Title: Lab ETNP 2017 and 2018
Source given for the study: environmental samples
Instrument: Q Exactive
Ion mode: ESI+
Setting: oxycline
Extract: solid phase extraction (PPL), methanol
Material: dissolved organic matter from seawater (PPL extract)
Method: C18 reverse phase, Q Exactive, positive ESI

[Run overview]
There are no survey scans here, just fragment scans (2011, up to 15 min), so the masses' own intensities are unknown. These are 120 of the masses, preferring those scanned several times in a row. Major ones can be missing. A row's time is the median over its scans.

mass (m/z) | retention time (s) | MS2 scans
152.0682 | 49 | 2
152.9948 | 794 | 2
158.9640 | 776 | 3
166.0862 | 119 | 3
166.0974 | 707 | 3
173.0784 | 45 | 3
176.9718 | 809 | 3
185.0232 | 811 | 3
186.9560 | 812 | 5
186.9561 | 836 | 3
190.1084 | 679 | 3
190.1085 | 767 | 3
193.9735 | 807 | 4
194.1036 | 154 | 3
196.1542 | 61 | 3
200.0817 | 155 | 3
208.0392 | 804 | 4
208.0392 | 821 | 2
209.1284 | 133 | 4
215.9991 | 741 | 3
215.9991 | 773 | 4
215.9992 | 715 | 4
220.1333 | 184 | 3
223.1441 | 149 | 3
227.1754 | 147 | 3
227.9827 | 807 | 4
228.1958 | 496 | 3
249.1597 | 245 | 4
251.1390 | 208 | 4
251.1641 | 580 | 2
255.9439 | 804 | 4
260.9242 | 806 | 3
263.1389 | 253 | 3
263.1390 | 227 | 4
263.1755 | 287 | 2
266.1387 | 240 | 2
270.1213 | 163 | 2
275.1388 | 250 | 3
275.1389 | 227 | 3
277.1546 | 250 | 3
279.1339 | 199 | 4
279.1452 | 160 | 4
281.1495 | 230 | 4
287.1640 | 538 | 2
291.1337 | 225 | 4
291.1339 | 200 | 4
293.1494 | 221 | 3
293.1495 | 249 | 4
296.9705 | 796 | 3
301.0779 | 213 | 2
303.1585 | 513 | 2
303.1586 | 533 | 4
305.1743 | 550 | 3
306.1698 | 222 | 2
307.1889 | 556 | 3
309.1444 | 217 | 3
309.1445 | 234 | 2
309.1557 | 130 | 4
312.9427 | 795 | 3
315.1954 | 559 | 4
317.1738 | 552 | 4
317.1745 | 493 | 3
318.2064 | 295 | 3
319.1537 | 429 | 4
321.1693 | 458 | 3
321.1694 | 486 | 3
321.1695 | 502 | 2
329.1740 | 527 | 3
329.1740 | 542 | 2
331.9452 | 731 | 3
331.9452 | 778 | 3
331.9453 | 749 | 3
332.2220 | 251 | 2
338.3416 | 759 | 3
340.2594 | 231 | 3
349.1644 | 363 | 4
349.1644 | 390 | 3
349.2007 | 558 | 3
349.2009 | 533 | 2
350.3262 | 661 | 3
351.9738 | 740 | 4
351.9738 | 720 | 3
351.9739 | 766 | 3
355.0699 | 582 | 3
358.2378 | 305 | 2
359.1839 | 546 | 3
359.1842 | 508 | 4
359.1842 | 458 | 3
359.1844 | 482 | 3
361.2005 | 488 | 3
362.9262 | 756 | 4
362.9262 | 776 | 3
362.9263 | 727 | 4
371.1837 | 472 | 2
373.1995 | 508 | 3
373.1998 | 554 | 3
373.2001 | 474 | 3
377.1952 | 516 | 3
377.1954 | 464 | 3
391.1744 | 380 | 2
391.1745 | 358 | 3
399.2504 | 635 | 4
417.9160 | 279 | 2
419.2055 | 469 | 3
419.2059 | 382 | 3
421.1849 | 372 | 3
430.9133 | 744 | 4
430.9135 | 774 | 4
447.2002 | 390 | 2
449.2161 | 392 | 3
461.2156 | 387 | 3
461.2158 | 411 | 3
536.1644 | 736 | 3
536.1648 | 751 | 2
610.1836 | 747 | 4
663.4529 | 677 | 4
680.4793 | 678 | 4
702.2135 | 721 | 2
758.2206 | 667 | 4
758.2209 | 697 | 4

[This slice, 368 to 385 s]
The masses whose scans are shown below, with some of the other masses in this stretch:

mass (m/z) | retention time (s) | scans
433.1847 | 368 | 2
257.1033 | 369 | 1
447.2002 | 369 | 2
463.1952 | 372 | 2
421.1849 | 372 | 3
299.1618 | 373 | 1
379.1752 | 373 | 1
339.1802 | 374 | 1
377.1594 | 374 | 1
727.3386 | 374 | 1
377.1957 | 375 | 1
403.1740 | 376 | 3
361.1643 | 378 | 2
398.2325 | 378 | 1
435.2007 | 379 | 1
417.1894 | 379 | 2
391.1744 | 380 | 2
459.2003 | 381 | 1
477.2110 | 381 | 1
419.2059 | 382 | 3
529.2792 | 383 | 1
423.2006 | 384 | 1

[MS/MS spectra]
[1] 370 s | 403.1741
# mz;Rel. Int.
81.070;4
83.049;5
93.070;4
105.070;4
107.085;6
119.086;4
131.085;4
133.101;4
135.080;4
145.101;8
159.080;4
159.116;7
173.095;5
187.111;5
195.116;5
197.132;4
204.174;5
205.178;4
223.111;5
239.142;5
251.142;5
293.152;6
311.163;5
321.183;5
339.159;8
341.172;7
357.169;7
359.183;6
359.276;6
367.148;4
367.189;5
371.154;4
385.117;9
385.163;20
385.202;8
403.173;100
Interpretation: Best ion formula, uncertain: C22H27O7+. (p = 0.85).
Peak assignments: 81.070: C6H9+; 83.049: C5H7O+; 93.070: C7H9+; 105.070: C8H9+; 107.085: C8H11+; 119.086: C9H11+; 131.085: C10H11+; 133.101: C10H13+; 135.080: C9H11O+; 145.101: C11H13+; 159.080: C11H11O+; 159.116: C12H15+; 187.111: C13H15O+; 195.116: C15H15+; 197.132: C15H17+; 223.111: C16H15O+; 239.142: C17H19O+; 311.163: C20H23O3+; 339.159: C21H23O4+; 357.169: C21H25O5+; 403.173: precursor

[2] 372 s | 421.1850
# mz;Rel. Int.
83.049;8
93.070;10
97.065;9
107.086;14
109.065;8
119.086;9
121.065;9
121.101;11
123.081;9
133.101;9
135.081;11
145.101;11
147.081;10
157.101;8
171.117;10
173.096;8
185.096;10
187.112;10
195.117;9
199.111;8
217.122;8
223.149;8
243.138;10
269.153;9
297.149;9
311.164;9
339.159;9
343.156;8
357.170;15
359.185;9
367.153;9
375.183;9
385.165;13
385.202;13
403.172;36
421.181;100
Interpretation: Neutral losses: 2 H2O to 385.165, 3 H2O to 367.153, CH2O2 + H2O to 357.170. Low-mass fragments fit 171.117 C13H15+, 157.101 C12H13+, 145.101 C11H13+, 135.081 C9H11O+, 133.101 C10H13+, 123.081 C8H11O+, 121.101 C9H13+, 121.065 C8H9O+, 119.086 C9H11+, 109.065 C7H9O+, 107.086 C8H11+, 97.065 C6H9O+, 93.070 C7H9+, 83.049 C5H7O+.

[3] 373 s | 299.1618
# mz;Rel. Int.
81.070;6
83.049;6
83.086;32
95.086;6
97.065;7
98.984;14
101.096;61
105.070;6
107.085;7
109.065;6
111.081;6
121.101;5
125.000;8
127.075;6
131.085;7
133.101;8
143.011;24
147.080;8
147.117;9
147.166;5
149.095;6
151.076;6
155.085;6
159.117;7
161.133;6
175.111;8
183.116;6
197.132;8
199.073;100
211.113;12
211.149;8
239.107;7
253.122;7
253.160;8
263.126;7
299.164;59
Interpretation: Low-mass fragments fit 161.133 C12H17+, 159.117 C12H15+, 147.117 C11H15+, 133.101 C10H13+, 131.085 C10H11+, 121.101 C9H13+, 111.081 C7H11O+, 109.065 C7H9O+, 107.085 C8H11+, 105.070 C8H9+, 101.096 C6H13O+, 97.065 C6H9O+, 95.086 C7H11+, 83.086 C6H11+, 83.049 C5H7O+, 81.070 C6H9+. Candidate ion formulas, none certain: C12H28O6P+, score 0.45. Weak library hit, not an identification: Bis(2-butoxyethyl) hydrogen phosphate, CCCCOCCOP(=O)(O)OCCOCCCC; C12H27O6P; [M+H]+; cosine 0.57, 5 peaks.

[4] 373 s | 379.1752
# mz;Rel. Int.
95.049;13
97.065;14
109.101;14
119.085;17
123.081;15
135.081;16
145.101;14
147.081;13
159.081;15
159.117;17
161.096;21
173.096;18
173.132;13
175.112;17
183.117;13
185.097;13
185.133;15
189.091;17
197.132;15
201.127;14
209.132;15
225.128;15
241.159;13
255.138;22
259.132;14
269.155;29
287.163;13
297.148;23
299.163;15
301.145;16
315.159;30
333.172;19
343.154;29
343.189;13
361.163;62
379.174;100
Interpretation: Likely formula C20H26O7 ([M+H]+, ion C20H27O7+). (p = 0.92).
Peak assignments: 95.049: C6H7O+; 97.065: C6H9O+; 109.101: C8H13+; 119.085: C9H11+; 123.081: C8H11O+; 135.081: C9H11O+; 145.101: C11H13+; 147.081: C10H11O+; 159.081: C11H11O+; 159.117: C12H15+; 161.096: C11H13O+; 173.096: C12H13O+; 173.132: C13H17+; 175.112: C12H15O+; 183.117: C14H15+; 185.097: C13H13O+; 185.133: C14H17+; 189.091: C12H13O2+; 197.132: C15H17+; 201.127: C14H17O+; 209.132: C16H17+; 225.128: C16H17O+; 241.159: C17H21O+; 255.138: C17H19O2+; 259.132: C16H19O3+; 297.148: C19H21O3+; 301.145: C18H21O4+; 315.159: C19H23O4+; 343.154: C20H23O5+; 379.174: precursor

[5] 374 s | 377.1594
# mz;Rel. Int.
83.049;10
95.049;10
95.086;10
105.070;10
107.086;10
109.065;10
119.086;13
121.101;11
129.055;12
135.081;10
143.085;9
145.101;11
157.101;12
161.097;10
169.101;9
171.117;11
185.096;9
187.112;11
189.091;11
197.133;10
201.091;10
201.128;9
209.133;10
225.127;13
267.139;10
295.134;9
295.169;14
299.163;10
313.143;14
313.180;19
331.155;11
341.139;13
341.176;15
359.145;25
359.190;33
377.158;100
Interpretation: Best ion formula, uncertain: C20H25O7+. (p = 0.85). Class: Prenol lipids.
Peak assignments: 83.049: C5H7O+; 95.049: C6H7O+; 95.086: C7H11+; 105.070: C8H9+; 107.086: C8H11+; 109.065: C7H9O+; 119.086: C9H11+; 121.101: C9H13+; 129.055: C6H9O3+; 135.081: C9H11O+; 143.085: C11H11+; 145.101: C11H13+; 157.101: C12H13+; 161.097: C11H13O+; 169.101: C13H13+; 171.117: C13H15+; 185.096: C13H13O+; 187.112: C13H15O+; 189.091: C12H13O2+; 197.133: C15H17+; 201.091: C13H13O2+; 201.128: C14H17O+; 209.133: C16H17+; 225.127: C16H17O+; 267.139: C18H19O2+; 295.134: C19H19O3+; 299.163: C19H23O3+; 313.143: C19H21O4+; 331.155: C19H23O5+; 341.139: C20H21O5+; 377.158: precursor

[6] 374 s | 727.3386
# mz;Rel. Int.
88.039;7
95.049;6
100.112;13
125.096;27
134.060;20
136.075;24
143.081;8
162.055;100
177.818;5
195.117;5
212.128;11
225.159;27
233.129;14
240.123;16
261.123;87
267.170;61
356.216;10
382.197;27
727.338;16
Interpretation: Low-mass fragments fit 143.081 C6H11N2O2+, 125.096 C8H13O+, 100.112 C6H14N+, 95.049 C6H7O+, 88.039 C3H6NO2+. Candidate ion formulas, none certain: C33H51N4O14+, score 0.10.

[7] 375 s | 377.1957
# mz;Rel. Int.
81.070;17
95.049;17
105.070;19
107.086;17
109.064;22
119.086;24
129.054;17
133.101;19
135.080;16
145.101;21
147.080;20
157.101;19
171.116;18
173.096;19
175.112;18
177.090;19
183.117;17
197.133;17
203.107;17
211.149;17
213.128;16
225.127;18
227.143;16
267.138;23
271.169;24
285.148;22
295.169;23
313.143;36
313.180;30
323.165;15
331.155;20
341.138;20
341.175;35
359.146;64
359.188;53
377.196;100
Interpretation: Likely formula C21H28O6 ([M+H]+, ion C21H29O6+). (p = 0.83).
Peak assignments: 81.070: C6H9+; 95.049: C6H7O+; 105.070: C8H9+; 107.086: C8H11+; 109.064: C7H9O+; 119.086: C9H11+; 129.054: C6H9O3+; 133.101: C10H13+; 135.080: C9H11O+; 145.101: C11H13+; 147.080: C10H11O+; 157.101: C12H13+; 171.116: C13H15+; 173.096: C12H13O+; 175.112: C12H15O+; 177.090: C11H13O2+; 183.117: C14H15+; 197.133: C15H17+; 203.107: C13H15O2+; 211.149: C16H19+; 213.128: C15H17O+; 225.127: C16H17O+; 227.143: C16H19O+; 267.138: C18H19O2+; 271.169: C18H23O2+; 285.148: C18H21O3+; 295.169: C20H23O2+; 313.143: C19H21O4+; 313.180: C20H25O3+; 323.165: C21H23O3+; 331.155: C19H23O5+; 341.175: C21H25O4+; 377.196: precursor

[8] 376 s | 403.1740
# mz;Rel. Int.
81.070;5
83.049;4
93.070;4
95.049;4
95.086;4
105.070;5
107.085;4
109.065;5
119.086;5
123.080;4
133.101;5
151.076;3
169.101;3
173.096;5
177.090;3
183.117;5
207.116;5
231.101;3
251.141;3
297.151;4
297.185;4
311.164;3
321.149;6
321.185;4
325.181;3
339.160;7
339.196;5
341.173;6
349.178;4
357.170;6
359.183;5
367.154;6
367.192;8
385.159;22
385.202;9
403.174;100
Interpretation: Best ion formula, uncertain: C22H27O7+. A better scan would help confirm this. (p = 0.76).
Peak assignments: 81.070: C6H9+; 83.049: C5H7O+; 93.070: C7H9+; 95.049: C6H7O+; 95.086: C7H11+; 105.070: C8H9+; 107.085: C8H11+; 109.065: C7H9O+; 119.086: C9H11+; 123.080: C8H11O+; 133.101: C10H13+; 151.076: C9H11O2+; 169.101: C13H13+; 173.096: C12H13O+; 177.090: C11H13O2+; 183.117: C14H15+; 207.116: C16H15+; 231.101: C14H15O3+; 297.185: C20H25O2+; 311.164: C20H23O3+; 321.149: C21H21O3+; 325.181: C21H25O3+; 339.160: C21H23O4+; 357.170: C21H25O5+; 367.154: C22H23O5+; 403.174: precursor

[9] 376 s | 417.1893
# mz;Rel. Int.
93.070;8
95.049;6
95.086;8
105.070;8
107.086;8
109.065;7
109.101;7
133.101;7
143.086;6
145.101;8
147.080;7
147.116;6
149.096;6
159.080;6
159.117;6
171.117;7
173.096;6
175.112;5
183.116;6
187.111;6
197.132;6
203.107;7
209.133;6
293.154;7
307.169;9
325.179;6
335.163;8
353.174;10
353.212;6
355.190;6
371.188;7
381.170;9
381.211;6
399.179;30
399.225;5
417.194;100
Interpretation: Neutral losses: H2O to 399.179, 2 H2O to 381.170, CH2O2 + H2O to 353.174. Candidate ion formulas, none certain: C23H29O7+, score 0.79; C22H26N4NaO3+, score 0.16. The first would be C23H28O7 as [M+H]+. Assuming C23H29O7+: assigned product ions: 399.179 C23H27O6+, 381.170 C23H25O5+, 355.190 C22H27O4+, 353.174 C22H25O4+, 325.179 C21H25O3+, 307.169 C21H23O2+, 293.154 C20H21O2+, 209.133 C16H17+, 203.107 C13H15O2+, 197.132 C15H17+, 187.111 C13H15O+, 183.116 C14H15+, 175.112 C12H15O+, 173.096 C12H13O+, 171.117 C13H15+, 159.117 C12H15+, 159.080 C11H11O+, 149.096 C10H13O+, 147.116 C11H15+, 147.080 C10H11O+, 145.101 C11H13+, 143.086 C11H11+, 133.101 C10H13+, 109.101 C8H13+, 109.065 C7H9O+, 107.086 C8H11+, 105.070 C8H9+, 95.086 C7H11+, 95.049 C6H7O+, 93.070 C7H9+.

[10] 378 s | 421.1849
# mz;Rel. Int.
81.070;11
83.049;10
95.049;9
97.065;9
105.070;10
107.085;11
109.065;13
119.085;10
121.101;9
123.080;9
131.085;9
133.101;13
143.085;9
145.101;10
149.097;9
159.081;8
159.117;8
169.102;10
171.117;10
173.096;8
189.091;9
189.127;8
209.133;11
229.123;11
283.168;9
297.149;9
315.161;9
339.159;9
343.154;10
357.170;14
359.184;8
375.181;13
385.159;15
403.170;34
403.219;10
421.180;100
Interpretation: Neutral losses: CH2O2 + H2O to 357.170. Low-mass fragments fit 171.117 C13H15+, 169.102 C13H13+, 159.117 C12H15+, 149.097 C10H13O+, 145.101 C11H13+, 143.085 C11H11+, 133.101 C10H13+, 131.085 C10H11+, 123.080 C8H11O+, 121.101 C9H13+, 119.085 C9H11+, 109.065 C7H9O+, 107.085 C8H11+, 105.070 C8H9+, 97.065 C6H9O+, 95.049 C6H7O+, 83.049 C5H7O+, 81.070 C6H9+.

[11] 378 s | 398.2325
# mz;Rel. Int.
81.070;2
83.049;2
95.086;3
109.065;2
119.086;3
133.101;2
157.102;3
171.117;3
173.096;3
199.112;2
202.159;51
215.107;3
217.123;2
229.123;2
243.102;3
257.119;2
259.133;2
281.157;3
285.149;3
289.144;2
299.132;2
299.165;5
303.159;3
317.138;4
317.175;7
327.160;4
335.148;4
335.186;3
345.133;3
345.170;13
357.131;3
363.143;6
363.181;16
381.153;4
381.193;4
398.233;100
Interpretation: Low-mass fragments fit 171.117 C13H15+, 157.102 C12H13+, 119.086 C9H11+, 95.086 C7H11+.

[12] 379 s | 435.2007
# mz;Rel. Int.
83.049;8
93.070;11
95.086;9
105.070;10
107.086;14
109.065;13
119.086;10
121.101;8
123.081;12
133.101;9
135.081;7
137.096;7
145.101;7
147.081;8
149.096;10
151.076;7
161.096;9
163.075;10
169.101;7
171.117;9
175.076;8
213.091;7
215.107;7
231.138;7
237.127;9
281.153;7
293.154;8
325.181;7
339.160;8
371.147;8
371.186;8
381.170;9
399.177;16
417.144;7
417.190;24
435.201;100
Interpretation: Best ion formula, uncertain: C23H31O8+. (p = 0.81).
Peak assignments: 83.049: C5H7O+; 93.070: C7H9+; 95.086: C7H11+; 105.070: C8H9+; 107.086: C8H11+; 109.065: C7H9O+; 119.086: C9H11+; 121.101: C9H13+; 123.081: C8H11O+; 133.101: C10H13+; 135.081: C9H11O+; 137.096: C9H13O+; 145.101: C11H13+; 147.081: C10H11O+; 149.096: C10H13O+; 151.076: C9H11O2+; 161.096: C11H13O+; 163.075: C10H11O2+; 169.101: C13H13+; 171.117: C13H15+; 175.076: C11H11O2+; 213.091: C14H13O2+; 215.107: C14H15O2+; 231.138: C15H19O2+; 237.127: C17H17O+; 281.153: C19H21O2+; 293.154: C20H21O2+; 325.181: C21H25O3+; 339.160: C21H23O4+; 371.186: C22H27O5+; 381.170: C23H25O5+; 417.190: C23H29O7+; 435.201: precursor

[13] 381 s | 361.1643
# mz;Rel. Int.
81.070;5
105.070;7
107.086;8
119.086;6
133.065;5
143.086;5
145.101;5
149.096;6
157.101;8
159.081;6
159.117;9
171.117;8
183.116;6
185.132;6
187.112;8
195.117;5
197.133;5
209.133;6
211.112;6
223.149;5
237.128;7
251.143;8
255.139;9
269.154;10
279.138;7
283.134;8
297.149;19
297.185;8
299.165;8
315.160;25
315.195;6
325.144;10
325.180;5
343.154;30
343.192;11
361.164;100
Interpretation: Likely formula C20H24O6 ([M+H]+, ion C20H25O6+). (p = 0.85).
Peak assignments: 81.070: C6H9+; 105.070: C8H9+; 107.086: C8H11+; 119.086: C9H11+; 133.065: C9H9O+; 143.086: C11H11+; 145.101: C11H13+; 149.096: C10H13O+; 157.101: C12H13+; 159.081: C11H11O+; 159.117: C12H15+; 171.117: C13H15+; 183.116: C14H15+; 185.132: C14H17+; 187.112: C13H15O+; 195.117: C15H15+; 197.133: C15H17+; 209.133: C16H17+; 211.112: C15H15O+; 223.149: C17H19+; 237.128: C17H17O+; 251.143: C18H19O+; 255.139: C17H19O2+; 269.154: C18H21O2+; 279.138: C19H19O2+; 283.134: C18H19O3+; 297.149: C19H21O3+; 299.165: C19H23O3+; 325.144: C20H21O4+; 343.154: C20H23O5+; 361.164: precursor

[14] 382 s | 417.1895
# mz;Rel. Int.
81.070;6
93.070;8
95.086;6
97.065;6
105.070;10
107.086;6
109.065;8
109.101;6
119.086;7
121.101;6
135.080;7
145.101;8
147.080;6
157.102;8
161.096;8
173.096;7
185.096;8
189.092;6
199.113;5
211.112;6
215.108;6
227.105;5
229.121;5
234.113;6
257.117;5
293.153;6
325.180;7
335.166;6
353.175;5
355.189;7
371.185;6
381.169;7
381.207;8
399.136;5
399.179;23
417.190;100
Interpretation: Best ion formula, uncertain: C23H29O7+. (p = 0.54).
Peak assignments: 81.070: C6H9+; 93.070: C7H9+; 95.086: C7H11+; 97.065: C6H9O+; 105.070: C8H9+; 107.086: C8H11+; 109.065: C7H9O+; 109.101: C8H13+; 119.086: C9H11+; 121.101: C9H13+; 135.080: C9H11O+; 145.101: C11H13+; 147.080: C10H11O+; 157.102: C12H13+; 161.096: C11H13O+; 173.096: C12H13O+; 185.096: C13H13O+; 189.092: C12H13O2+; 199.113: C14H15O+; 211.112: C15H15O+; 215.108: C14H15O2+; 257.117: C16H17O3+; 293.153: C20H21O2+; 325.180: C21H25O3+; 353.175: C22H25O4+; 371.185: C22H27O5+; 381.169: C23H25O5+; 399.179: C23H27O6+; 417.190: precursor

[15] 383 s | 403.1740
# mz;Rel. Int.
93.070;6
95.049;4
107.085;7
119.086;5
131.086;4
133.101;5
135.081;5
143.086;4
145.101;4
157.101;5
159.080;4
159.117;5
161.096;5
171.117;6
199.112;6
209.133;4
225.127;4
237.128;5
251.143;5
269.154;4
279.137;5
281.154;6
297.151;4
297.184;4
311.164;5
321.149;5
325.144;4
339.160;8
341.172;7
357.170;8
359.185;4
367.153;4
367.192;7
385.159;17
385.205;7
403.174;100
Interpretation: Best ion formula, uncertain: C22H27O7+. (p = 0.79).
Peak assignments: 93.070: C7H9+; 95.049: C6H7O+; 107.085: C8H11+; 119.086: C9H11+; 131.086: C10H11+; 133.101: C10H13+; 135.081: C9H11O+; 143.086: C11H11+; 145.101: C11H13+; 157.101: C12H13+; 159.080: C11H11O+; 159.117: C12H15+; 161.096: C11H13O+; 171.117: C13H15+; 199.112: C14H15O+; 209.133: C16H17+; 225.127: C16H17O+; 237.128: C17H17O+; 251.143: C18H19O+; 269.154: C18H21O2+; 279.137: C19H19O2+; 281.154: C19H21O2+; 297.184: C20H25O2+; 311.164: C20H23O3+; 321.149: C21H21O3+; 325.144: C20H21O4+; 339.160: C21H23O4+; 357.170: C21H25O5+; 359.185: C21H27O5+; 367.153: C22H23O5+; 403.174: precursor

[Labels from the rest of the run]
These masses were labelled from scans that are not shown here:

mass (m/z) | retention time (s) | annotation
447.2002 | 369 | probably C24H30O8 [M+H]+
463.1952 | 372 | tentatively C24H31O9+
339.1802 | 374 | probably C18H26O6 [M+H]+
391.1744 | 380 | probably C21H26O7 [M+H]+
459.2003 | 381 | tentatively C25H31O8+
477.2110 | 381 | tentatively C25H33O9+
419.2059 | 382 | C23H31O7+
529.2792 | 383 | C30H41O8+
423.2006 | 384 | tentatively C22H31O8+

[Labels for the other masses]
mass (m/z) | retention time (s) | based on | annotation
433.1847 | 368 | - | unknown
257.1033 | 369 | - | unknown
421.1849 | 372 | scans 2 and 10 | unknown
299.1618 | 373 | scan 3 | unknown
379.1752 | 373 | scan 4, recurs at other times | probably C20H26O7 [M+H]+ (perhaps background, or a peak's tail)
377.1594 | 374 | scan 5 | tentatively C20H25O7+
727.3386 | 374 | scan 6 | unknown
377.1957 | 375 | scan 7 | probably C21H28O6 [M+H]+
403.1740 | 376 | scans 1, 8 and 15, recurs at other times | tentatively C22H27O7+ (perhaps background, or a peak's tail)
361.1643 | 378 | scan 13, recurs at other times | probably C20H24O6 [M+H]+ (perhaps background, or a peak's tail)
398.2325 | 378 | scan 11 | unknown
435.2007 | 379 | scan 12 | tentatively C23H31O8+
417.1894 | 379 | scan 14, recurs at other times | tentatively C23H29O7+ (perhaps background, or a peak's tail)